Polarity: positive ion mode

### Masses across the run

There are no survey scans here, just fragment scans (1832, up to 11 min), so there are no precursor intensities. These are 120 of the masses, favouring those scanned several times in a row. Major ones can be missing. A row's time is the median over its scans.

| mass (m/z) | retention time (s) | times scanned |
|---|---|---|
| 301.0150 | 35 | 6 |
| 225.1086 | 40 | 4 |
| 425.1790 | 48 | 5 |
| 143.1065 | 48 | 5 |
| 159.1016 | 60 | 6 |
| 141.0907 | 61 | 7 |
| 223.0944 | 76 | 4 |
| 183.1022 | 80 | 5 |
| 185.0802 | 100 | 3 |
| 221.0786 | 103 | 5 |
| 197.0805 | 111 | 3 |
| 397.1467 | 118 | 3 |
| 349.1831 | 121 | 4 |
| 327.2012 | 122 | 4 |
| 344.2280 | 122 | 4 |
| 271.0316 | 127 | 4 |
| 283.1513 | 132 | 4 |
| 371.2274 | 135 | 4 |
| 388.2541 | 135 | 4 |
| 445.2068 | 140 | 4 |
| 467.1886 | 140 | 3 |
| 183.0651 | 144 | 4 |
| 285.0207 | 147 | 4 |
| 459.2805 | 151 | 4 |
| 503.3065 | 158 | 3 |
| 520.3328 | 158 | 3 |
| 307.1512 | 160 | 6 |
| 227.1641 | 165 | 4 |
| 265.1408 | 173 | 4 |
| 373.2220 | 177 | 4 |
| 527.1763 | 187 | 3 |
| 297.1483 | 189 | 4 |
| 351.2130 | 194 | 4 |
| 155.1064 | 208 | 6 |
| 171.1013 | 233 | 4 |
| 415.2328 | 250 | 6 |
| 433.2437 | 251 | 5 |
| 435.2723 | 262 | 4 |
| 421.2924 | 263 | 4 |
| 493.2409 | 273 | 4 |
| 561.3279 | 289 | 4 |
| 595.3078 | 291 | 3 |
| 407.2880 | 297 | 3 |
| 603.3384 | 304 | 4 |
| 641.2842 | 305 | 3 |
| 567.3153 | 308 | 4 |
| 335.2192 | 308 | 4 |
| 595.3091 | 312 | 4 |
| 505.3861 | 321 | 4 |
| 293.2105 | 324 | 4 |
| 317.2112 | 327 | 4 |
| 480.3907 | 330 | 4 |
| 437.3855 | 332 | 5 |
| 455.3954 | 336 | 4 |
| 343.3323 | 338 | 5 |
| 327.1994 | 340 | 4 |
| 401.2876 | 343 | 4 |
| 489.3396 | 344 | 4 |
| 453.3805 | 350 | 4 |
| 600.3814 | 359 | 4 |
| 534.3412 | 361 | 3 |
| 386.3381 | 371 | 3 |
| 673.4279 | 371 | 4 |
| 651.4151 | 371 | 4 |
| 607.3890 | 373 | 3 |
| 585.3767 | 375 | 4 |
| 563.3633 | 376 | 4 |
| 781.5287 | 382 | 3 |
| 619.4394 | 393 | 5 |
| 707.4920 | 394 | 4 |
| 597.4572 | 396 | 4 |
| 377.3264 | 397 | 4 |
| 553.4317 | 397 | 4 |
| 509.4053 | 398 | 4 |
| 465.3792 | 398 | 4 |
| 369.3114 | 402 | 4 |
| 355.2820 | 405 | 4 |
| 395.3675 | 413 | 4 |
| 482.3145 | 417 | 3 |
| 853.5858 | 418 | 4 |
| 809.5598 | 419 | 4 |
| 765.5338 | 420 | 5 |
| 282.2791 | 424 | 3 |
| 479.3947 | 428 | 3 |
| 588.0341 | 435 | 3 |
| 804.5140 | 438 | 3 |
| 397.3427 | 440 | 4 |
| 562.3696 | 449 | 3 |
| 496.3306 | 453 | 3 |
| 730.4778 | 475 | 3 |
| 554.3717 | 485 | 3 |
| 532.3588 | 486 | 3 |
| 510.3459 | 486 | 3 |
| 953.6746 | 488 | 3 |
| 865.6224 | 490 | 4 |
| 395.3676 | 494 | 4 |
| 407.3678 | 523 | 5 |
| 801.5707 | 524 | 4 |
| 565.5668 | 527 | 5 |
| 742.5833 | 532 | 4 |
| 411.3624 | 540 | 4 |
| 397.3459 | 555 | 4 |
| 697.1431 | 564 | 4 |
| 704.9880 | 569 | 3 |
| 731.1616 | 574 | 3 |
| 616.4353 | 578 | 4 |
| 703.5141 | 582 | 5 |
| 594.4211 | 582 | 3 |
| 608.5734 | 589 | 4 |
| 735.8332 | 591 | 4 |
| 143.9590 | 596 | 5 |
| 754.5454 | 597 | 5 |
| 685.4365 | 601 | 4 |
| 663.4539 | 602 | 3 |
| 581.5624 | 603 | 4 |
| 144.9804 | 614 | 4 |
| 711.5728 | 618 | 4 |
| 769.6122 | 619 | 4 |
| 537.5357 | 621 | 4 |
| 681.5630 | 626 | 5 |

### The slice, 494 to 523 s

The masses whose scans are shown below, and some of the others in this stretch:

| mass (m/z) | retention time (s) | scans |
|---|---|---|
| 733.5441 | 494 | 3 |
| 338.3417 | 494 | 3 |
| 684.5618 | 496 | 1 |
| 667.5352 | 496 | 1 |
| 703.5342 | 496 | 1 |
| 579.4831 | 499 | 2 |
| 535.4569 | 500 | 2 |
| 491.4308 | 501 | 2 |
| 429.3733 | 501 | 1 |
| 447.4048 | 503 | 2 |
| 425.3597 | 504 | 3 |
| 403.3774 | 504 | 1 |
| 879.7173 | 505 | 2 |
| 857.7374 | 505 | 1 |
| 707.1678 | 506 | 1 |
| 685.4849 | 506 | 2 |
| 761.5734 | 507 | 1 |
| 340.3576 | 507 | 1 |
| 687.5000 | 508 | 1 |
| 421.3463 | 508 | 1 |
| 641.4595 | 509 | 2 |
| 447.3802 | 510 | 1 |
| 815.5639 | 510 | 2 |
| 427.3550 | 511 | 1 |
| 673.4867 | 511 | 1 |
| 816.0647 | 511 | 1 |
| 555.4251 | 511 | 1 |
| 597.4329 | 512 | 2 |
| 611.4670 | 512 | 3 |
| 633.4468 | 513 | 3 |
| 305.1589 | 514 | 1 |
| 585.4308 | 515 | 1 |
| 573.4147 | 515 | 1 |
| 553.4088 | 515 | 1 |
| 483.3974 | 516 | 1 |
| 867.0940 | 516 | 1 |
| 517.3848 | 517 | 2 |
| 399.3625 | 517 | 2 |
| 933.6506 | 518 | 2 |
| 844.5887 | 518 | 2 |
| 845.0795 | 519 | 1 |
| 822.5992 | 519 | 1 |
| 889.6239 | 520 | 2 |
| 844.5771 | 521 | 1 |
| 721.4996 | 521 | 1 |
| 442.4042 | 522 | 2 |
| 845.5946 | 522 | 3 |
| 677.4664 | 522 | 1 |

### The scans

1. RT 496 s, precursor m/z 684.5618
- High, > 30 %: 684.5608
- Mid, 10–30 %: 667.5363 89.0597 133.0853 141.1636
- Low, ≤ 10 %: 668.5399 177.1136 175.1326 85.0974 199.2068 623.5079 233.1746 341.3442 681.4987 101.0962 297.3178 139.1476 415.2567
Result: [M+NH4]+ of C36H74O10; a weak lead is CCCCCCCCCCCCCCCCCCOCCOCCOCCOCCOCCOCCOCCOCCOCCO or something close to it. Confidence 0.51. Class: Organooxygen compounds.
Chance of each structure for C36H74O10 [M+NH4]+: CCCCCCCCCCCCCCCCCCOCCOCCOCCOCCOCCOCCOCCOCCOCCO 0.41 | not listed 0.59
Assigned peaks: 684.5608: C36H78NO10+ precursor | 667.5363: C36H75O10+ (NH3 lost) | 623.5079: C34H71O9+ (C2H7NO lost) | 233.1746: C12H25O4+ | 175.1326: C9H19O3+ | 141.1636: C10H21+ | 139.1476: C10H19+ | 101.0962: C6H13O+

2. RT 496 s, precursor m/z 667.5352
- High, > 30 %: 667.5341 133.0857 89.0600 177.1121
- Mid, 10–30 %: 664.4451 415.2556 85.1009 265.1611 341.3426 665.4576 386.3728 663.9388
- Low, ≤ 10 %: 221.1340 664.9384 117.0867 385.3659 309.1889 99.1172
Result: Comes out with scan 1, and together they fit one molecule, C36H74O10, as [M+NH4]+ there and [M+H]+ here. [M+H]+ of C36H74O10; a weak lead is CCCCCCCCCCCCCCCCCCOCCOCCOCCOCCOCCOCCOCCOCCOCCO or something close to it. Confidence 0.51. Class: Organooxygen compounds.
Chance of each structure for C36H74O10 [M+H]+: CCCCCCCCCCCCCCCCCCOCCOCCOCCOCCOCCOCCOCCOCCOCCO 0.38 | not listed 0.62
Assigned peaks: 667.5341: C36H75O10+ precursor | 341.3426: C22H45O2+ | 99.1172: C7H15+ | 85.1009: C6H13+

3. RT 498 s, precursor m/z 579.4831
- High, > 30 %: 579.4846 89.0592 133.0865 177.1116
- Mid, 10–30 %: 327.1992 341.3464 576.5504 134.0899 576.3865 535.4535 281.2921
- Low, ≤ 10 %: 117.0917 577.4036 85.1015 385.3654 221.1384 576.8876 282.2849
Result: C32H67O8+; most likely C32H66O8 as [M+H]+. No structure assigned. Confidence 0.92. Class: Organooxygen compounds.
Chance of each structure for C32H66O8 [M+H]+: CCCCCCCCCCCCCCCCCCOCCOCCOCCOCCOCCOCCOCCO 0.40 | not listed 0.60
Assigned peaks: 579.4846: C32H67O8+ precursor | 117.0917: C6H13O2+ | 85.1015: C6H13+

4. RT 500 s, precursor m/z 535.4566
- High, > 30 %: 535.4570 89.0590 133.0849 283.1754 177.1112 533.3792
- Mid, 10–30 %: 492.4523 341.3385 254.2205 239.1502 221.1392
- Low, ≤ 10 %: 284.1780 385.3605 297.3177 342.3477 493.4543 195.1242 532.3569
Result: Ion formula probably C30H63O7+. A better scan would help confirm this. Confidence 0.73.
Chance of each structure for C30H62O7 [M+H]+: CCCCCCCCCCCCCCCCCCOCCOCCOCCOCCOCCOCCO 0.24 | CCCCCCCCCCOCCOCCOCCOCCOCCOCCOCCCCCCCC 0.03 | not listed 0.73
Assigned peaks: 535.4570: C30H63O7+ precursor | 283.1754: C12H27O7+

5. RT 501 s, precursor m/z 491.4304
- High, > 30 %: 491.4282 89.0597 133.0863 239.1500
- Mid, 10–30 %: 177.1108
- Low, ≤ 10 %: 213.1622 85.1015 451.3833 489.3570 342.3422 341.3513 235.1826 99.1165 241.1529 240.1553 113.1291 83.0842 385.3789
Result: C28H59O6+; most likely C28H58O6 as [M+H]+. No structure assigned. Confidence 0.93. Class: Organooxygen compounds.
Chance of each structure for C28H58O6 [M+H]+: 2-[2-[2-[2-(2-octadecoxyethoxy)ethoxy]ethoxy]ethoxy]ethanol, CCCCCCCCCCCCCCCCCCOCCOCCOCCOCCOCCO 0.46 | not listed 0.54
Assigned peaks: 491.4282: C28H59O6+ precursor | 99.1165: C7H15+ | 85.1015: C6H13+

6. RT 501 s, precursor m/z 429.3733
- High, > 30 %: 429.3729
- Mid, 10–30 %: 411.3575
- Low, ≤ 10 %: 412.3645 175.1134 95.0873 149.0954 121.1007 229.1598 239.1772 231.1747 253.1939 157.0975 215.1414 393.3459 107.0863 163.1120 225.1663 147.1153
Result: The ion is C29H49O2+. A better scan would help confirm this.

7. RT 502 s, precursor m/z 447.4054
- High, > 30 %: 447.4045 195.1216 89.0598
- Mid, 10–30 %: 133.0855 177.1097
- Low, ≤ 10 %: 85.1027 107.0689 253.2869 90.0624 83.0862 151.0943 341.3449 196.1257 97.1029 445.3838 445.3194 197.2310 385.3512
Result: C26H55O5+; most likely C26H54O5 as [M+H]+. No structure assigned.

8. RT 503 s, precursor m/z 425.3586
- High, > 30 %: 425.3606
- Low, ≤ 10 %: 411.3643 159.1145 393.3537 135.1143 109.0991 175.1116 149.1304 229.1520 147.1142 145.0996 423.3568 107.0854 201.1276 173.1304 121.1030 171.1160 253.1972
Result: Ion formula probably C24H50NaO4+. This ion alone may not settle the call.

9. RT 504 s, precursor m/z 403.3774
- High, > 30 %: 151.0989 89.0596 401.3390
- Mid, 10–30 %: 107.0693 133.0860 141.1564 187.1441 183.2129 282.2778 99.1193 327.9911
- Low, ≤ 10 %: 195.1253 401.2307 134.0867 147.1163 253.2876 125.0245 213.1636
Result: Ion formula probably C24H51O4+. Some main peaks are unassigned, so the spectrum may be mixed.

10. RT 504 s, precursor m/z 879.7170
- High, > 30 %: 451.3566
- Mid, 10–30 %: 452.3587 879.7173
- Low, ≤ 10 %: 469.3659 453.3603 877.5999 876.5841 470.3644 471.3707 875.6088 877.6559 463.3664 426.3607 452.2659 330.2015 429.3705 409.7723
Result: Ion formula probably C58H96NaO4+. Confidence 0.88. Class: Steroids and steroid derivatives.
Assigned peaks: 879.7173: C58H96NaO4+ precursor | 451.3566: C31H47O2+

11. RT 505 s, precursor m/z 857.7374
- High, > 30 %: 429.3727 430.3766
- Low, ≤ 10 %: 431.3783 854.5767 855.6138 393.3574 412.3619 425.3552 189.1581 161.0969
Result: Ion formula probably C58H97O4+. Confidence 0.83. Class: Steroids and steroid derivatives.
Assigned peaks: 429.3727: C29H49O2+

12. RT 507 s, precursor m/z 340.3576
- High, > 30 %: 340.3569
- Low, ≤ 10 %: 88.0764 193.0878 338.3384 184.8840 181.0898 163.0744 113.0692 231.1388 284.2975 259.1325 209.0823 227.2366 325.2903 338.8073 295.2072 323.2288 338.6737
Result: Ion formula probably C22H46NO+. A better scan would help confirm this.

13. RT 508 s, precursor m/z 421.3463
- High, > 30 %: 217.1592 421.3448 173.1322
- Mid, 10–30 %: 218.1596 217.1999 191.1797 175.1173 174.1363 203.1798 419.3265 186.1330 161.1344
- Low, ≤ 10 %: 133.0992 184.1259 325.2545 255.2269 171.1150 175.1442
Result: Ion formula probably C30H45O+. Confidence 0.80.
Assigned peaks: 421.3448: C30H45O+ precursor | 217.1592: C15H21O+ | 203.1798: C15H23+ | 191.1797: C14H23+ | 173.1322: C13H17+

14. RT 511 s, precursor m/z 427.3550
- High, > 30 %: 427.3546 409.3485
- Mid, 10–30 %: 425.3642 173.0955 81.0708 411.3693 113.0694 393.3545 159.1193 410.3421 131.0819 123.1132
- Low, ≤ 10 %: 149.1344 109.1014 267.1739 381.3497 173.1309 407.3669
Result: The ion is C29H47O2+. A better scan would help confirm this.

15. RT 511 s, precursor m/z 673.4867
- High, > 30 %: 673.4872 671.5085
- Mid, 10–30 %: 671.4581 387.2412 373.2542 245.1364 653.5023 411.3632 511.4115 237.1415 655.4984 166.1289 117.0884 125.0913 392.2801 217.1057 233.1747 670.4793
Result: Unassigned.

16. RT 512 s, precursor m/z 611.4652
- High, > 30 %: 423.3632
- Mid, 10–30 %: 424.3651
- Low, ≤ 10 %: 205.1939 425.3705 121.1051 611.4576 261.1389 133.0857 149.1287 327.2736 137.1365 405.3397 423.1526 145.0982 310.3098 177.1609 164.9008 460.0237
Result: C39H63O5+; most likely C39H62O5 as [M+H]+. No structure assigned. Confidence 0.81. Class: Prenol lipids. A better scan would help confirm this.
Assigned peaks: 423.3632: C30H47O+

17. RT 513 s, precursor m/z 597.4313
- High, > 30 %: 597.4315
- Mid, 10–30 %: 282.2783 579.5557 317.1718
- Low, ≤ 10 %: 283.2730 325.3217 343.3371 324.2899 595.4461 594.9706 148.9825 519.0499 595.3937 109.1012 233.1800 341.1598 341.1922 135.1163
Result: By mass alone: 135.1163 C10H15+, 109.1012 C8H13+.

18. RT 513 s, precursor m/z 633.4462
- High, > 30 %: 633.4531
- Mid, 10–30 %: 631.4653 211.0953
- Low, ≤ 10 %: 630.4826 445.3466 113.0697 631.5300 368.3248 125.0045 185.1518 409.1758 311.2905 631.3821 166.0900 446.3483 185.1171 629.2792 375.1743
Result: Elutes with scan 16, and the two masses fit one molecule, C39H62O5, as [M+H]+ there and [M+Na]+ here. Without that clue: No annotation.

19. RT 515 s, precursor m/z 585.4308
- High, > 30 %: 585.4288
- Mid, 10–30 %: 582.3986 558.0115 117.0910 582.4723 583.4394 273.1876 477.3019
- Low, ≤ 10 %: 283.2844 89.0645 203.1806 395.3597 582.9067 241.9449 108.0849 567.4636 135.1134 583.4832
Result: By mass alone: 135.1134 C5H15N2O2+, 117.0910 C6H13O2+.

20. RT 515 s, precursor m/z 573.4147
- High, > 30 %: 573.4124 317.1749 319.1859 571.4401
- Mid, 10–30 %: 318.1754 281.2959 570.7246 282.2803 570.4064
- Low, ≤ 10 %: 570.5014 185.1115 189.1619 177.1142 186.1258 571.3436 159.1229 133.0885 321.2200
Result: Ion formula probably C35H57O6+.

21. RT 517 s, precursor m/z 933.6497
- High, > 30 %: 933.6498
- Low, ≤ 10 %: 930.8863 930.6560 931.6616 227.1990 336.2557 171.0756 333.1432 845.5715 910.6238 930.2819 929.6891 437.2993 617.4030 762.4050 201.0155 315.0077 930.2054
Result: Ion formula probably C48H94NaO15+. This ion alone may not settle the call.

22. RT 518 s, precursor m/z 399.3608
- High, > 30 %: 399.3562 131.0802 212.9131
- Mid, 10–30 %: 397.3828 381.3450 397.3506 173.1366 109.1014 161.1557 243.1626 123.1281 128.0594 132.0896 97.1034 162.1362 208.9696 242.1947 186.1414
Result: Ion formula probably C28H47O+. A better scan would help confirm this.

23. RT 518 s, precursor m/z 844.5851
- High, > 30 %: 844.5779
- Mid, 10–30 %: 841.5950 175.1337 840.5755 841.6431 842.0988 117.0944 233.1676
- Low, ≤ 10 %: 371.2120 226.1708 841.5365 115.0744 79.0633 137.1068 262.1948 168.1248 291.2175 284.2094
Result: Ion formula probably C47H84NNaO8P+. This ion alone may not settle the call.

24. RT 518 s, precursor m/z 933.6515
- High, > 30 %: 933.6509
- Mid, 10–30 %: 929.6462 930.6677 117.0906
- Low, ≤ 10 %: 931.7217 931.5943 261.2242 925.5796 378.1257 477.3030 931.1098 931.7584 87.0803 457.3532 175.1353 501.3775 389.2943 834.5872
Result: Ion formula probably C48H94NaO15+. This ion alone may not settle the call.

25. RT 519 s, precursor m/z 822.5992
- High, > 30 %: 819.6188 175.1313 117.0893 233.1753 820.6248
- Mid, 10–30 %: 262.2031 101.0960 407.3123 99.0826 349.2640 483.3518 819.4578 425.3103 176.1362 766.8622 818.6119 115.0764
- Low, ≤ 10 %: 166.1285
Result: Ion formula probably C47H85NO8P+. A better scan would help confirm this.

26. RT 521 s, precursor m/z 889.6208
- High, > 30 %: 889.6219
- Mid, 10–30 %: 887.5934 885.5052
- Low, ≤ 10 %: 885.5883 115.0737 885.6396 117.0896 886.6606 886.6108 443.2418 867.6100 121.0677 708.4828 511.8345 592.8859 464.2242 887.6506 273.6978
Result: Ion formula probably C46H90NaO14+. A better scan would help confirm this.

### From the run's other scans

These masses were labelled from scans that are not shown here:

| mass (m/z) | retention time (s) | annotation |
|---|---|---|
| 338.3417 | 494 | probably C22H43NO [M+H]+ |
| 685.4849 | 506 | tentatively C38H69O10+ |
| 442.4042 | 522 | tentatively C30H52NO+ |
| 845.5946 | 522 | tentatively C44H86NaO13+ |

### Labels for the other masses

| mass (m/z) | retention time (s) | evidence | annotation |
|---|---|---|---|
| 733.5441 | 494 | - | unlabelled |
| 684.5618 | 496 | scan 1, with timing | probably [M+NH4]+ of the molecule that gives 667.5352 (C36H74O10), usually a lab contaminant |
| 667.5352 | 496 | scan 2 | tentatively CCCCCCCCCCCCCCCCCCOCCOCCOCCOCCOCCOCCOCCOCCOCCO or an isomer, C36H74O10 [M+H]+, usually a lab contaminant |
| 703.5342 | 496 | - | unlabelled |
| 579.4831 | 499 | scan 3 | probably C32H66O8 [M+H]+, in a PEG-type series, so probably a contaminant |
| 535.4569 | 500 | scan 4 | tentatively C30H63O7+, in a PEG-type series, so probably a contaminant |
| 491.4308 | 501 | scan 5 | probably C28H58O6 [M+H]+, in a PEG-type series, so probably a contaminant |
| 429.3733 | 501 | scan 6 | probably C29H49O2+ |
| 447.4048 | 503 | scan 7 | probably C26H54O5 [M+H]+, in a PEG-type series, so probably a contaminant |
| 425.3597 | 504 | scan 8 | tentatively C24H50NaO4+ |
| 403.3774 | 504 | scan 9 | tentatively C24H51O4+ (the spectrum may be mixed), in a PEG-type series, so probably a contaminant |
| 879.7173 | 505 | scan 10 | tentatively C58H96NaO4+ |
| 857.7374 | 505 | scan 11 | tentatively C58H97O4+ |
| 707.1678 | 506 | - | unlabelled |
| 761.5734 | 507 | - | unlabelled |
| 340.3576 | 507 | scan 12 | tentatively C22H46NO+ |
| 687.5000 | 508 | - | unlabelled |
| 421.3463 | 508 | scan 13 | tentatively C30H45O+ |
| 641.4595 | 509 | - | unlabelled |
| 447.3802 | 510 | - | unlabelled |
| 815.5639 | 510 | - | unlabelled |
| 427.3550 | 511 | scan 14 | probably C29H47O2+ |
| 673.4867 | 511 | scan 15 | unlabelled |
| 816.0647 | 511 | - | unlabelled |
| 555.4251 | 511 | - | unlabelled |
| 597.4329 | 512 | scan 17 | unlabelled |
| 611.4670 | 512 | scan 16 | probably C39H62O5 [M+H]+ |
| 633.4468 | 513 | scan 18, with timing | probably [M+Na]+ of the molecule that gives 611.4670 (C39H62O5) |
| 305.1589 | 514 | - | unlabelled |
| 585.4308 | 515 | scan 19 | unlabelled |
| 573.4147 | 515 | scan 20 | tentatively C35H57O6+ |
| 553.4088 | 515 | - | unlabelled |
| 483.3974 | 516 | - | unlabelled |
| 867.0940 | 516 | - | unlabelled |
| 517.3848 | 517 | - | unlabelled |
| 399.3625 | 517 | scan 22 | tentatively C28H47O+ |
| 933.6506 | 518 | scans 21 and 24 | tentatively C48H94NaO15+ |
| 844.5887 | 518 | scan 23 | tentatively C47H84NNaO8P+ |
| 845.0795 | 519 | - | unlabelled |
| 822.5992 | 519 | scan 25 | tentatively C47H85NO8P+ |
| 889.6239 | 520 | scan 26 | tentatively C46H90NaO14+ |
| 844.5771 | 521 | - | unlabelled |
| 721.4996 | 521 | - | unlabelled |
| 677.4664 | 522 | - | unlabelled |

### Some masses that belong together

- At 496 s, 2 masses probably come from one molecule, tentatively CCCCCCCCCCCCCCCCCCOCCOCCOCCOCCOCCOCCOCCOCCOCCO or an isomer (C36H74O10), usually a lab contaminant: 667.5352 [M+H]+ and 684.5618 [M+NH4]+.
- At 512 s, 2 masses probably come from one molecule, C39H62O5: 611.4670 [M+H]+ and 633.4468 [M+Na]+.